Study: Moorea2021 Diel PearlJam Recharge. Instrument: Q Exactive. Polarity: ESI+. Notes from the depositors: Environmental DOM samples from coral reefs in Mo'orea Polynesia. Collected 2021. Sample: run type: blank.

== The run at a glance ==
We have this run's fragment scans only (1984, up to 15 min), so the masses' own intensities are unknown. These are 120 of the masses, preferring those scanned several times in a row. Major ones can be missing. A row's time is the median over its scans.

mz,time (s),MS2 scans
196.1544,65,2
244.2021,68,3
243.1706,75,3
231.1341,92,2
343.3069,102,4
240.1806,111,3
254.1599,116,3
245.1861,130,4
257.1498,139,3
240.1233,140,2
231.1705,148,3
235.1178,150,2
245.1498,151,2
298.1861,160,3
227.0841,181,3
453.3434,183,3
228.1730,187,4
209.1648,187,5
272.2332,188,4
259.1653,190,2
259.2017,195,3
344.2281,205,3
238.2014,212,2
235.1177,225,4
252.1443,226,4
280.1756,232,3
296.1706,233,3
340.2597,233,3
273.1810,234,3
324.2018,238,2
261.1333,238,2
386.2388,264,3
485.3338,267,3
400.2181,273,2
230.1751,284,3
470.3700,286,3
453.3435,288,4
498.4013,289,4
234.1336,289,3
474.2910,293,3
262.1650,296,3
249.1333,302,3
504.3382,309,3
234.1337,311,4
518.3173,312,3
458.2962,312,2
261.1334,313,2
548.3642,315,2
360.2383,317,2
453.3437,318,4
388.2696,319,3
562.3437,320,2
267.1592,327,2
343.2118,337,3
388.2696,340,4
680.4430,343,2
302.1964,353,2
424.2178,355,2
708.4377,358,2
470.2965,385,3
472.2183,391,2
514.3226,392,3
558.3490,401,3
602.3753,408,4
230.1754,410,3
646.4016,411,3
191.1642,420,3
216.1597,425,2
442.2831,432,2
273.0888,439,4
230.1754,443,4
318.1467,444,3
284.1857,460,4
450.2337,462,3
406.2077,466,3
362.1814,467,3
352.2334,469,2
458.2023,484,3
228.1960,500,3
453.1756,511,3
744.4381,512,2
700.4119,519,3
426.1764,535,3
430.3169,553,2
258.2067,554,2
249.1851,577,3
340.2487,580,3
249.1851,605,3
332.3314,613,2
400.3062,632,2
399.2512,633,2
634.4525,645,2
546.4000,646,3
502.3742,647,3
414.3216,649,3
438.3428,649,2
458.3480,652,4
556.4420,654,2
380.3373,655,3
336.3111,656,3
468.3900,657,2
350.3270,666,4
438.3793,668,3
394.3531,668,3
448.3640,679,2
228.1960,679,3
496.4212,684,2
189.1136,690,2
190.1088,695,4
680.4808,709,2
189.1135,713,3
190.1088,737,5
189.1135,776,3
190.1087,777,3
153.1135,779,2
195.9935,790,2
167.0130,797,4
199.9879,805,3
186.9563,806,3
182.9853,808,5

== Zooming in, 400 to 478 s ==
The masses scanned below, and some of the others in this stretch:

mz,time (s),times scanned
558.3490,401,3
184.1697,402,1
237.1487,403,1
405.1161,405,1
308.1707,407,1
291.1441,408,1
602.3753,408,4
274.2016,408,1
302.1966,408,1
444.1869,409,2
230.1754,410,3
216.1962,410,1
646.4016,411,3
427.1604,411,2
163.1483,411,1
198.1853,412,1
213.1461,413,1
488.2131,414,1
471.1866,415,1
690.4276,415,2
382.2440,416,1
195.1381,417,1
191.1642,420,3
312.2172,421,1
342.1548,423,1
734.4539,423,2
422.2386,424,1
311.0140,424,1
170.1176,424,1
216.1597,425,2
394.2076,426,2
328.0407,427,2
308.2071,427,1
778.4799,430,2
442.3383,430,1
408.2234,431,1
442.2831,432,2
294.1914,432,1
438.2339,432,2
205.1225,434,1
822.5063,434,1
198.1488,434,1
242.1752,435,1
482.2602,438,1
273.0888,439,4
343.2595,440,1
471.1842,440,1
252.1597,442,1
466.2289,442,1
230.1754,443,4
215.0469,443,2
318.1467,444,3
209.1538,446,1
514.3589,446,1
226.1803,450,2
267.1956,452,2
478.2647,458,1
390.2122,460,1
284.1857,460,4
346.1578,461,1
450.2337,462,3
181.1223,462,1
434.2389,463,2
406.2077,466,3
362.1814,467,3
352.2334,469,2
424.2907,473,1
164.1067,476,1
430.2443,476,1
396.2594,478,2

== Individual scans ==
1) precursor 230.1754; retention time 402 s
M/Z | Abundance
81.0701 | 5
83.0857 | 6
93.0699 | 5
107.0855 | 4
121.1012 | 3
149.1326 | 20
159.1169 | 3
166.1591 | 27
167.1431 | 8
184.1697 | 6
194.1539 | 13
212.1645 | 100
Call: Ion C12H24NO3+, likely [M+H]+ of C12H23NO3; structure open. Estimated probability 0.98. Likely class: Fatty Acyls.
Chance of each structure for C12H23NO3 [M+H]+:
12-amino-12-oxododecanoic acid, NC(=O)CCCCCCCCCCC(=O)O (in silico), p=0.21
other, p=0.79
Peak formulas, by exact mass:
m/z 212.1645 C12H22NO2+
m/z 194.1539 C12H20NO+
m/z 184.1697 C11H22NO+
m/z 167.1431 C11H19O+
m/z 166.1591 C11H20N+
m/z 149.1326 C11H17+
m/z 107.0855 C8H11+
m/z 93.0699 C7H9+
m/z 83.0857 C6H11+
m/z 81.0701 C6H9+

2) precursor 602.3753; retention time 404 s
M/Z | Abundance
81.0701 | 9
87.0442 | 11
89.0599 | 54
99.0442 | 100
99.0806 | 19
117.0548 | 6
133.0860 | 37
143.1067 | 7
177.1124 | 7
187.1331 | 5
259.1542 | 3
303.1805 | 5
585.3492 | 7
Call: Ion C27H56NO13+, likely [M+NH4]+ of C27H52O13; structure open. Estimated probability 1.00.
Peak formulas, by exact mass:
m/z 585.3492 C27H53O13+
m/z 303.1805 C15H27O6+
m/z 187.1331 C10H19O3+
m/z 177.1124 C8H17O4+
m/z 143.1067 C8H15O2+
m/z 133.0860 C6H13O3+
m/z 117.0548 C5H9O3+
m/z 99.0806 C6H11O+
m/z 99.0442 C5H7O2+
m/z 89.0599 C4H9O2+
m/z 87.0442 C4H7O2+
m/z 81.0701 C6H9+

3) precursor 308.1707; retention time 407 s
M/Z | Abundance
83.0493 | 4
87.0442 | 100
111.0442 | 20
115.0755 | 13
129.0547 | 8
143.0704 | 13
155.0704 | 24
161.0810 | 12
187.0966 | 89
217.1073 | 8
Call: Ion C13H26NO7+, likely [M+NH4]+ of C13H22O7; structure open. Estimated probability 0.99.
Chance of each structure for C13H22O7 [M+NH4]+:
COC(=O)CCCCC(=O)OCCOCCOC(C)=O (in silico), p=0.11
other, p=0.89
Peak formulas, by exact mass:
m/z 217.1073 C10H17O5+
m/z 187.0966 C9H15O4+
m/z 161.0810 C7H13O4+
m/z 155.0704 C8H11O3+
m/z 143.0704 C7H11O3+
m/z 129.0547 C6H9O3+
m/z 115.0755 C6H11O2+
m/z 111.0442 C6H7O2+
m/z 87.0442 C4H7O2+

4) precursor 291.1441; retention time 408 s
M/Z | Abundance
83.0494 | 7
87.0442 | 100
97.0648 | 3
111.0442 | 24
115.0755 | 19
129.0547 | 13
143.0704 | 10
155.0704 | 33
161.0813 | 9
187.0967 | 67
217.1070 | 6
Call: Elutes with scan 3, and together they fit one molecule, C13H22O7, as [M+NH4]+ there and [M+H]+ here. The ion is then C13H23O7+.
Peak formulas, by exact mass:
m/z 217.1070 C10H17O5+
m/z 187.0967 C9H15O4+
m/z 161.0813 C7H13O4+
m/z 155.0704 C8H11O3+
m/z 143.0704 C7H11O3+
m/z 129.0547 C6H9O3+
m/z 115.0755 C6H11O2+
m/z 111.0442 C6H7O2+
m/z 87.0442 C4H7O2+
m/z 83.0494 C5H7O+

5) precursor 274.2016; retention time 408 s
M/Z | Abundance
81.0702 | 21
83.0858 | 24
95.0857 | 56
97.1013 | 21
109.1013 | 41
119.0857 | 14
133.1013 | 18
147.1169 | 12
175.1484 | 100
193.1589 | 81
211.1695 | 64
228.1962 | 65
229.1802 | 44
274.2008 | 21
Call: Ion formula C14H28NO4+; adduct and structure open. Estimated probability 1.00.
Peak formulas, by exact mass:
m/z 274.2008 C14H28NO4+ (precursor)
m/z 229.1802 C13H25O3+
m/z 228.1962 C13H26NO2+
m/z 211.1695 C13H23O2+
m/z 193.1589 C13H21O+
m/z 175.1484 C13H19+
m/z 147.1169 C11H15+
m/z 133.1013 C10H13+
m/z 119.0857 C9H11+
m/z 109.1013 C8H13+
m/z 97.1013 C7H13+
m/z 95.0857 C7H11+
m/z 83.0858 C6H11+
m/z 81.0702 C6H9+

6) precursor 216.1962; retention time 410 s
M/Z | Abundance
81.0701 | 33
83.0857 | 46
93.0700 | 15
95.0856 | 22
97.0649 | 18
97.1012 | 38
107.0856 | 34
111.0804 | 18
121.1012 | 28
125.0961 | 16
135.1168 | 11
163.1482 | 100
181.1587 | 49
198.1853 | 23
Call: Ion formula C12H26NO2+; adduct and structure open. Estimated probability 1.00.
Peak formulas, by exact mass:
m/z 198.1853 C12H24NO+
m/z 181.1587 C12H21O+
m/z 163.1482 C12H19+
m/z 135.1168 C10H15+
m/z 121.1012 C9H13+
m/z 111.0804 C7H11O+
m/z 107.0856 C8H11+
m/z 97.1012 C7H13+
m/z 97.0649 C6H9O+
m/z 95.0856 C7H11+
m/z 93.0700 C7H9+
m/z 83.0857 C6H11+
m/z 81.0701 C6H9+

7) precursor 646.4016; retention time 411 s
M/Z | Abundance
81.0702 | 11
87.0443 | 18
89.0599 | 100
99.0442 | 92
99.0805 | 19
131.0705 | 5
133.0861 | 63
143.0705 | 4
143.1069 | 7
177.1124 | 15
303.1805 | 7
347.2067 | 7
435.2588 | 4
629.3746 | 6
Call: Ion C29H60NO14+, likely [M+NH4]+ of C29H56O14; structure open. Estimated probability 0.99. Likely class: Carboxylic acids and derivatives.
Chance of each structure for C29H56O14 [M+NH4]+:
C#CCOCCOCCOCCOCCOCCOCCOCCOCCOCCOCCOCCOCCOCCO, p=0.21
other, p=0.79
Peak formulas, by exact mass:
m/z 629.3746 C29H57O14+
m/z 347.2067 C17H31O7+
m/z 303.1805 C15H27O6+
m/z 177.1124 C8H17O4+
m/z 143.1069 C8H15O2+
m/z 143.0705 C7H11O3+
m/z 133.0861 C6H13O3+
m/z 131.0705 C6H11O3+
m/z 99.0805 C6H11O+
m/z 99.0442 C5H7O2+
m/z 89.0599 C4H9O2+
m/z 87.0443 C4H7O2+
m/z 81.0702 C6H9+

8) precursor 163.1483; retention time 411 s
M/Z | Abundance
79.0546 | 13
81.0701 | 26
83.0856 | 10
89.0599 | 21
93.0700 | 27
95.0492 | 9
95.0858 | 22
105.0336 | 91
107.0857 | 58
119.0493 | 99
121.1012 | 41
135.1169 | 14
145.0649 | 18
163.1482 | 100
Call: Ion formula C12H19+; adduct and structure open.

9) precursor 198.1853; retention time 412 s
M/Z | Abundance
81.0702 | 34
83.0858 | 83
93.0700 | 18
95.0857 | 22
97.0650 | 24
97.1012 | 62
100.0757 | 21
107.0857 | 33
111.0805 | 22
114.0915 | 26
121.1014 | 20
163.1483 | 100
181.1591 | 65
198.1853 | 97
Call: Level 3: related to the [M+H-H2O]+ ion of 3-hydroxylauric acid, CCCCCCCCCC(O)CC(=O)O, with +HN -O (-0.9840 Da). Ion formula C12H24NO+. Most simply O replaced by NH (such as acid to amide), position undetermined.
Peak formulas, by exact mass:
m/z 198.1853 C12H24NO+ (precursor)
m/z 181.1591 C12H21O+
m/z 163.1483 C12H19+
m/z 121.1014 C9H13+
m/z 114.0915 C6H12NO+
m/z 111.0805 C7H11O+
m/z 107.0857 C8H11+
m/z 100.0757 C5H10NO+
m/z 97.1012 C7H13+
m/z 97.0650 C6H9O+
m/z 95.0857 C7H11+
m/z 93.0700 C7H9+
m/z 83.0858 C6H11+
m/z 81.0702 C6H9+

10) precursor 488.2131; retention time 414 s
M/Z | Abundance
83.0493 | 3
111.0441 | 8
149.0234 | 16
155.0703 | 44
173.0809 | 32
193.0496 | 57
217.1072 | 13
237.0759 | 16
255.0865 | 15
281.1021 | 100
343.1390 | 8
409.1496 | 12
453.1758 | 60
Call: Ion C22H34NO11+, likely [M+NH4]+ of C22H30O11; structure open. Estimated probability 0.75.
Peak formulas, by exact mass:
m/z 453.1758 C22H29O10+
m/z 409.1496 C20H25O9+
m/z 343.1390 C16H23O8+
m/z 281.1021 C14H17O6+
m/z 255.0865 C12H15O6+
m/z 237.0759 C12H13O5+
m/z 217.1072 C10H17O5+
m/z 193.0496 C10H9O4+
m/z 173.0809 C8H13O4+
m/z 155.0703 C8H11O3+
m/z 149.0234 C8H5O3+
m/z 111.0441 C6H7O2+

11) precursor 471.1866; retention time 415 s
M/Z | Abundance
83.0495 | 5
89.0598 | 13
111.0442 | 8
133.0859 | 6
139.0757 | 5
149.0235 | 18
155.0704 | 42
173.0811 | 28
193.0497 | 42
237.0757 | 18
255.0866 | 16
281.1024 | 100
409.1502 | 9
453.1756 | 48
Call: Comes out with scan 10, and the two masses fit one molecule, C22H30O11, as [M+NH4]+ there and [M+H]+ here. The ion is then C22H31O11+.
Peak formulas, by exact mass:
m/z 453.1756 C22H29O10+
m/z 409.1502 C20H25O9+
m/z 281.1024 C14H17O6+
m/z 255.0866 C12H15O6+
m/z 237.0757 C12H13O5+
m/z 193.0497 C10H9O4+
m/z 173.0811 C8H13O4+
m/z 155.0704 C8H11O3+
m/z 149.0235 C8H5O3+
m/z 139.0757 C8H11O2+
m/z 133.0859 C6H13O3+
m/z 111.0442 C6H7O2+
m/z 89.0598 C4H9O2+
m/z 83.0495 C5H7O+

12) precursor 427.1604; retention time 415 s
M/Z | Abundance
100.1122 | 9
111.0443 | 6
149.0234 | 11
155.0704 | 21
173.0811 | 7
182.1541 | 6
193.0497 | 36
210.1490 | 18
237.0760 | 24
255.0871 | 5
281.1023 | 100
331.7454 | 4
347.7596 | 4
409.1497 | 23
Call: Ion formula C20H27O10+; adduct and structure open. Estimated probability 0.96.
Peak formulas, by exact mass:
m/z 409.1497 C20H25O9+
m/z 281.1023 C14H17O6+
m/z 255.0871 C12H15O6+
m/z 237.0760 C12H13O5+
m/z 193.0497 C10H9O4+
m/z 173.0811 C8H13O4+
m/z 155.0704 C8H11O3+
m/z 149.0234 C8H5O3+
m/z 111.0443 C6H7O2+

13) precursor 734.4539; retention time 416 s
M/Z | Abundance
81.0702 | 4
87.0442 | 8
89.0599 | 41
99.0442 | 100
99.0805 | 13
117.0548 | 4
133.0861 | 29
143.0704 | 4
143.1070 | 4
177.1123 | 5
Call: Ion C33H68NO16+, likely [M+NH4]+ of C33H64O16; structure open. Estimated probability 0.97.
Peak formulas, by exact mass:
m/z 177.1123 C8H17O4+
m/z 133.0861 C6H13O3+
m/z 99.0805 C6H11O+
m/z 99.0442 C5H7O2+
m/z 89.0599 C4H9O2+
m/z 87.0442 C4H7O2+

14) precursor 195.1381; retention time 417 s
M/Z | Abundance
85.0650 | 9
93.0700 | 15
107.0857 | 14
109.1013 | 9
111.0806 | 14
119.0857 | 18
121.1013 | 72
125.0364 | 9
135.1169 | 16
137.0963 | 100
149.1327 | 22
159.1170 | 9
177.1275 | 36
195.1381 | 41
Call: Ion formula C12H19O2+; adduct and structure open. Estimated probability 1.00.
Peak formulas, by exact mass:
m/z 195.1381 C12H19O2+ (precursor)
m/z 177.1275 C12H17O+
m/z 159.1170 C12H15+
m/z 149.1327 C11H17+
m/z 137.0963 C9H13O+
m/z 135.1169 C10H15+
m/z 121.1013 C9H13+
m/z 119.0857 C9H11+
m/z 111.0806 C7H11O+
m/z 109.1013 C8H13+
m/z 107.0857 C8H11+
m/z 93.0700 C7H9+
m/z 85.0650 C5H9O+

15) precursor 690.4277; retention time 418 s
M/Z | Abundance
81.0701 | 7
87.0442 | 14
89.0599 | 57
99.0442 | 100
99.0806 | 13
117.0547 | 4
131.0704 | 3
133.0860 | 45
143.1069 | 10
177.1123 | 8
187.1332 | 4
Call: Ion C31H64NO15+, likely [M+NH4]+ of C31H60O15; structure open. Estimated probability 0.99. Likely class: Organooxygen compounds.
Chance of each structure for C31H60O15 [M+NH4]+:
C#CCOCCOCCOCCOCCOCCOCCOCCOCCOCCOCCOCCOCCOCCOCCO, p=0.19
C=CC(=O)OCCOCCOCCOCCOCCOCCOCCOCCOCCOCCOCCOCCOCCOCC, p=0.06
other, p=0.75
Peak formulas, by exact mass:
m/z 177.1123 C8H17O4+
m/z 143.1069 C8H15O2+
m/z 133.0860 C6H13O3+
m/z 117.0547 C5H9O3+
m/z 99.0806 C6H11O+
m/z 99.0442 C5H7O2+
m/z 89.0599 C4H9O2+
m/z 87.0442 C4H7O2+
m/z 81.0701 C6H9+

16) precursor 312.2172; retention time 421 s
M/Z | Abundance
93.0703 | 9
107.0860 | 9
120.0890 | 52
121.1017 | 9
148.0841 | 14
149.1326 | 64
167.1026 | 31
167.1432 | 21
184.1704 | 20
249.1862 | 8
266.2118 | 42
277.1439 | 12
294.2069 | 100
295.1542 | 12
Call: Ion formula C17H30NO4+; adduct and structure open. Estimated probability 1.00.
Peak formulas, by exact mass:
m/z 294.2069 C17H28NO3+
m/z 266.2118 C16H28NO2+
m/z 249.1862 C16H25O2+
m/z 184.1704 C11H22NO+
m/z 167.1432 C11H19O+
m/z 149.1326 C11H17+
m/z 121.1017 C9H13+
m/z 107.0860 C8H11+
m/z 93.0703 C7H9+

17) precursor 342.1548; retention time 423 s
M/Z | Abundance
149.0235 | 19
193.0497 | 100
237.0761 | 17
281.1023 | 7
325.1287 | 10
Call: Ion C16H24NO7+, likely [M+NH4]+ of C16H20O7; structure open. Estimated probability 0.99.
Chance of each structure for C16H20O7 [M+NH4]+:
O=C1OCCOCCOCCOCCOC(=O)c2cccc1c2, p=0.27
O=C1OCCOCCOCCOCCOC(=O)c2ccccc21, p=0.08
O=C1OCCOCCOCCOCCOC(=O)c2ccc1cc2, p=0.04
other, p=0.61
Peak formulas, by exact mass:
m/z 325.1287 C16H21O7+
m/z 281.1023 C14H17O6+
m/z 237.0761 C12H13O5+
m/z 193.0497 C10H9O4+
m/z 149.0235 C8H5O3+

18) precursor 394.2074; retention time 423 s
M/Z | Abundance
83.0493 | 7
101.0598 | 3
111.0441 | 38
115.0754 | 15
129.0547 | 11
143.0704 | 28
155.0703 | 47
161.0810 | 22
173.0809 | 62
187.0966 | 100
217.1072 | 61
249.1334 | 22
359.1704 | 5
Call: Ion C17H32NO9+, likely [M+NH4]+ of C17H28O9; structure open. Estimated probability 0.99. Likely class: Carboxylic acids and derivatives.
Chance of each structure for C17H28O9 [M+NH4]+:
COC(=O)CCCCC(=O)OCCOCCOC(=O)CCCCC(=O)O (in silico), p=0.14
other, p=0.86
Peak formulas, by exact mass:
m/z 359.1704 C17H27O8+
m/z 249.1334 C11H21O6+
m/z 217.1072 C10H17O5+
m/z 187.0966 C9H15O4+
m/z 173.0809 C8H13O4+
m/z 161.0810 C7H13O4+
m/z 155.0703 C8H11O3+
m/z 143.0704 C7H11O3+
m/z 129.0547 C6H9O3+
m/z 115.0754 C6H11O2+
m/z 111.0441 C6H7O2+
m/z 83.0493 C5H7O+

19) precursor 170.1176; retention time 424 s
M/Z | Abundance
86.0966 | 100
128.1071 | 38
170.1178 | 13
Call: Ion formula C9H16NO2+; adduct and structure open. May be an in-source fragment. Estimated probability 0.99.
Peak formulas, by exact mass:
m/z 170.1178 C9H16NO2+ (precursor)
m/z 128.1071 C7H14NO+
m/z 86.0966 C5H12N+

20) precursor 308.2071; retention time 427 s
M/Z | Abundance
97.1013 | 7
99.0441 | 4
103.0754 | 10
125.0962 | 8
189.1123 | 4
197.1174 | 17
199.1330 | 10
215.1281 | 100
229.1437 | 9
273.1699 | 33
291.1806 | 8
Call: Ion C14H30NO6+, likely [M+NH4]+ of C14H26O6; structure open. Estimated probability 1.00. Likely class: Hydroxy acids and derivatives.
Chance of each structure for C14H26O6 [M+NH4]+:
COCCOCCOC(=O)CCCCCCCC(=O)O (in silico), p=0.13
other, p=0.87
Peak formulas, by exact mass:
m/z 291.1806 C14H27O6+
m/z 273.1699 C14H25O5+
m/z 229.1437 C12H21O4+
m/z 215.1281 C11H19O4+
m/z 199.1330 C11H19O3+
m/z 197.1174 C11H17O3+
m/z 189.1123 C9H17O4+
m/z 125.0962 C8H13O+
m/z 103.0754 C5H11O2+
m/z 97.1013 C7H13+

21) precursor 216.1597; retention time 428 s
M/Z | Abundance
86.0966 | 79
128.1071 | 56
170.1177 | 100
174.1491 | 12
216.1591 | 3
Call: Ethyl 3-(N-butylacetamido)propionate, CCCCN(CCC(=O)OCC)C(C)=O; C11H21NO3, [M+H]+. No standard was run. Estimated probability 0.96. Likely class: Carboxylic acids and derivatives.
Chance of each structure for C11H21NO3 [M+H]+:
Ethyl 3-(N-butylacetamido)propionate, CCCCN(CCC(=O)OCC)C(C)=O, p=0.96
other, p=0.04
Peak formulas, by exact mass:
m/z 216.1591 C11H22NO3+ (precursor)
m/z 174.1491 C9H20NO2+
m/z 170.1177 C9H16NO2+
m/z 128.1071 C7H14NO+ from *CN(CCCC)C(C)=O
m/z 86.0966 C5H12N+

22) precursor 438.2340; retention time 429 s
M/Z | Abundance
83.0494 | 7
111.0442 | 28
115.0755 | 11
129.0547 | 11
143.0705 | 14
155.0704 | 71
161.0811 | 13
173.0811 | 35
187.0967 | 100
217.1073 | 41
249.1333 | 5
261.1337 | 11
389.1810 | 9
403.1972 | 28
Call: Ion C19H36NO10+, likely [M+NH4]+ of C19H32O10; structure open. Estimated probability 0.99. Likely class: Carboxylic acids and derivatives.
Peak formulas, by exact mass:
m/z 403.1972 C19H31O9+
m/z 389.1810 C18H29O9+
m/z 261.1337 C12H21O6+
m/z 249.1333 C11H21O6+
m/z 217.1073 C10H17O5+
m/z 187.0967 C9H15O4+
m/z 173.0811 C8H13O4+
m/z 161.0811 C7H13O4+
m/z 155.0704 C8H11O3+
m/z 143.0705 C7H11O3+
m/z 129.0547 C6H9O3+
m/z 115.0755 C6H11O2+
m/z 111.0442 C6H7O2+
m/z 83.0494 C5H7O+

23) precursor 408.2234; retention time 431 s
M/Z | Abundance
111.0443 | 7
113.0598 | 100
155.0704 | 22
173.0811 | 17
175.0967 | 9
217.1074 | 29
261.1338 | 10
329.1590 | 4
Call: Ion C18H34NO9+, likely [M+NH4]+ of C18H30O9; structure open. Estimated probability 0.82.
Peak formulas, by exact mass:
m/z 261.1338 C12H21O6+
m/z 217.1074 C10H17O5+
m/z 175.0967 C8H15O4+
m/z 173.0811 C8H13O4+
m/z 155.0704 C8H11O3+
m/z 113.0598 C6H9O2+
m/z 111.0443 C6H7O2+

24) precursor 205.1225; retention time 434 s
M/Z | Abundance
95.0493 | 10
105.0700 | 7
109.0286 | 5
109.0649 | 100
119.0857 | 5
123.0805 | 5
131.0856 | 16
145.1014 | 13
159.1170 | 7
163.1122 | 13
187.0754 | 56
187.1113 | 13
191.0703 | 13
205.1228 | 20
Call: Ion formula C13H17O2+; adduct and structure open. Estimated probability 1.00.
Peak formulas, by exact mass:
m/z 205.1228 C13H17O2+ (precursor)
m/z 187.1113 C13H15O+
m/z 163.1122 C11H15O+
m/z 159.1170 C12H15+
m/z 145.1014 C11H13+
m/z 131.0856 C10H11+
m/z 123.0805 C8H11O+
m/z 119.0857 C9H11+
m/z 109.0649 C7H9O+
m/z 109.0286 C6H5O2+
m/z 105.0700 C8H9+
m/z 95.0493 C6H7O+

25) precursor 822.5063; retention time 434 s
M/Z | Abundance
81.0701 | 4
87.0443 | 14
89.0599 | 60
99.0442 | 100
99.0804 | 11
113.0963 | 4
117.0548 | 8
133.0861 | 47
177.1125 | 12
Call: Ion C37H76NO18+, likely [M+NH4]+ of C37H72O18; structure open. Estimated probability 0.90.
Peak formulas, by exact mass:
m/z 177.1125 C8H17O4+
m/z 133.0861 C6H13O3+
m/z 117.0548 C5H9O3+
m/z 113.0963 C7H13O+
m/z 99.0804 C6H11O+
m/z 99.0442 C5H7O2+
m/z 89.0599 C4H9O2+
m/z 87.0443 C4H7O2+

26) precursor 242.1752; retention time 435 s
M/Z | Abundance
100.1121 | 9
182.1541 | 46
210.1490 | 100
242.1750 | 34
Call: Ion C13H24NO3+, likely [M+H]+ of C13H23NO3; structure open. Estimated probability 0.99.
Peak formulas, by exact mass:
m/z 242.1750 C13H24NO3+ (precursor)
m/z 210.1490 C12H20NO2+
m/z 182.1541 C11H20NO+
m/z 100.1121 C6H14N+

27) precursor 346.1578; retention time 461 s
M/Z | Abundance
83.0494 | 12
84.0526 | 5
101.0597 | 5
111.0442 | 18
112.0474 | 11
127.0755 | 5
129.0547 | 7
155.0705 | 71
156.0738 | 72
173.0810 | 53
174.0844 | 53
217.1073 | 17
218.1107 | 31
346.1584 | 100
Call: Best ion formula, uncertain: C16H25O8+. The selected precursor is its M+1 isotope peak. Estimated probability 0.65.

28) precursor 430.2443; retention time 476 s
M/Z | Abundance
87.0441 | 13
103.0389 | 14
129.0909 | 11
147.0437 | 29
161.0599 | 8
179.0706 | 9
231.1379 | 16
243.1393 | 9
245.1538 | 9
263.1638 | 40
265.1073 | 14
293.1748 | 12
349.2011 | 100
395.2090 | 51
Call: Ion C21H36NO8+, likely [M+NH4]+ of C21H32O8; structure open. Estimated probability 0.78.
Peak formulas, by exact mass:
m/z 349.2011 C20H29O5+
m/z 293.1748 C17H25O4+
m/z 263.1638 C16H23O3+
m/z 231.1379 C15H19O2+
m/z 179.0706 C10H11O3+
m/z 161.0599 C10H9O2+
m/z 147.0437 C9H7O2+
m/z 129.0909 C7H13O2+
m/z 103.0389 C4H7O3+
m/z 87.0441 C4H7O2+

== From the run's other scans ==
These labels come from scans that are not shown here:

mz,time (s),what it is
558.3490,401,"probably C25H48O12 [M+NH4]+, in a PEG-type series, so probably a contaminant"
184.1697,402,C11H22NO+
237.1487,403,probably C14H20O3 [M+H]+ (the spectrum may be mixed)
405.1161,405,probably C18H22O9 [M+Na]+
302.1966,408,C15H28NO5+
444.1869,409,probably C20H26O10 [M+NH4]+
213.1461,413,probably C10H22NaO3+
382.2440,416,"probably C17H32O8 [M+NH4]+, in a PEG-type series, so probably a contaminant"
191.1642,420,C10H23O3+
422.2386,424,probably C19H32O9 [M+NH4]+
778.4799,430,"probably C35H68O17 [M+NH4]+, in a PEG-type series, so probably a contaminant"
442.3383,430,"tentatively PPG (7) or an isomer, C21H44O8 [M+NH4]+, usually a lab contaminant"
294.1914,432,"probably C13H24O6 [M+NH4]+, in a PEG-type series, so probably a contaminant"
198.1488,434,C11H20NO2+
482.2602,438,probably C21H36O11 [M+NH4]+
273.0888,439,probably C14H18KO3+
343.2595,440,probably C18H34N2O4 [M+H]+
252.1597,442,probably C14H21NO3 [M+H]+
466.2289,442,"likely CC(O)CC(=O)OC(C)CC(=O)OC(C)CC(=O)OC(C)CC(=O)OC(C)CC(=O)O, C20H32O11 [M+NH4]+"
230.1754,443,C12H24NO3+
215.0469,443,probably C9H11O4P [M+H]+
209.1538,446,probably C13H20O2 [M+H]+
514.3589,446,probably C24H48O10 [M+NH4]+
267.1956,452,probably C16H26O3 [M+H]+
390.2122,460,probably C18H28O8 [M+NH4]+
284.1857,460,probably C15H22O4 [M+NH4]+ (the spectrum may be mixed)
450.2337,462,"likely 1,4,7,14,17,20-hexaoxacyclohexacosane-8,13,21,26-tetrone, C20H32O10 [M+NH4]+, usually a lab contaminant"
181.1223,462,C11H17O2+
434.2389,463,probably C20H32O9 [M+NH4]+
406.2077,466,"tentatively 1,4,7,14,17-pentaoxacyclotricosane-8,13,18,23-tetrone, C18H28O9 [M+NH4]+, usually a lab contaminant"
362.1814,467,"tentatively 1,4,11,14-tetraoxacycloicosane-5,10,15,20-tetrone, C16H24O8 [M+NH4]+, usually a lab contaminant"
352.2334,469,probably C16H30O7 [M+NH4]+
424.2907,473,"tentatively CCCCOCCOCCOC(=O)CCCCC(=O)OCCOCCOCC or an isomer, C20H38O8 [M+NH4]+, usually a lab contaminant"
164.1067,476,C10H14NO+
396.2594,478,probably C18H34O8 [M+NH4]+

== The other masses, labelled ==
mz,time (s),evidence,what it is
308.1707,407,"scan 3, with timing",probably [M+NH4]+ of the molecule that gives 291.1441 (C13H22O7)
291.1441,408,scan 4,probably C13H22O7 [M+H]+
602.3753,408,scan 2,"probably C27H52O13 [M+NH4]+, in a PEG-type series, so probably a contaminant"
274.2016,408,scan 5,C14H28NO4+
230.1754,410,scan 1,probably C12H23NO3 [M+H]+
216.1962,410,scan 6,C12H26NO2+
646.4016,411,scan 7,"probably C29H56O14 [M+NH4]+, in a PEG-type series, so probably a contaminant"
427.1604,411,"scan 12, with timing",probably [M+H]+ of the molecule that gives 444.1869 (C20H26O10)
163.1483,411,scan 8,probably C12H19+
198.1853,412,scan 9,C12H24NO+
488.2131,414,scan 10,probably C22H30O11 [M+NH4]+
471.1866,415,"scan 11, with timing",probably [M+H]+ of the molecule that gives 488.2131 (C22H30O11)
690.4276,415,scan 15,"probably C31H60O15 [M+NH4]+, in a PEG-type series, so probably a contaminant"
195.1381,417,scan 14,C12H19O2+
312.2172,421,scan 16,C17H30NO4+
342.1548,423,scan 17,probably C16H20O7 [M+NH4]+
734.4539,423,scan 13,"probably C33H64O16 [M+NH4]+, in a PEG-type series, so probably a contaminant"
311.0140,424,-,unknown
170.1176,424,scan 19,C9H16NO2+
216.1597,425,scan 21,"Ethyl 3-(N-butylacetamido)propionate, C11H21NO3 [M+H]+"
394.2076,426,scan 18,probably C17H28O9 [M+NH4]+
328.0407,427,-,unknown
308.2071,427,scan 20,probably C14H26O6 [M+NH4]+
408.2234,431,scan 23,probably C18H30O9 [M+NH4]+
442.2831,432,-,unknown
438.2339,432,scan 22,probably C19H32O10 [M+NH4]+
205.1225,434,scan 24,C13H17O2+
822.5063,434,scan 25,"probably C37H72O18 [M+NH4]+, in a PEG-type series, so probably a contaminant"
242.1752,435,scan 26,probably C13H23NO3 [M+H]+
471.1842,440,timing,probably [M+Na]+ of the molecule that gives 466.2289 (C20H32O11)
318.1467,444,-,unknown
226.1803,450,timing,probably [M+NH4]+ of the molecule that gives 209.1538 (C13H20O2)
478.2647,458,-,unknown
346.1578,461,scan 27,perhaps an isotope peak of C16H25O8+
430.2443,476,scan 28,probably C21H32O8 [M+NH4]+

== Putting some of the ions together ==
- At 408 s, 2 masses probably come from one molecule, C13H22O7: 291.1441 [M+H]+ and 308.1707 [M+NH4]+.
- At 409 s, 2 masses probably come from one molecule, C20H26O10: 444.1869 [M+NH4]+ and 427.1604 [M+H]+.
- At 414 s, 2 masses probably come from one molecule, C22H30O11: 488.2131 [M+NH4]+ and 471.1866 [M+H]+.
- At 442 s, 2 masses probably come from one molecule, likely CC(O)CC(=O)OC(C)CC(=O)OC(C)CC(=O)OC(C)CC(=O)OC(C)CC(=O)O (C20H32O11): 466.2289 [M+NH4]+ and 471.1842 [M+Na]+.
- At 446 s, 2 masses probably come from one molecule, C13H20O2: 209.1538 [M+H]+ and 226.1803 [M+NH4]+.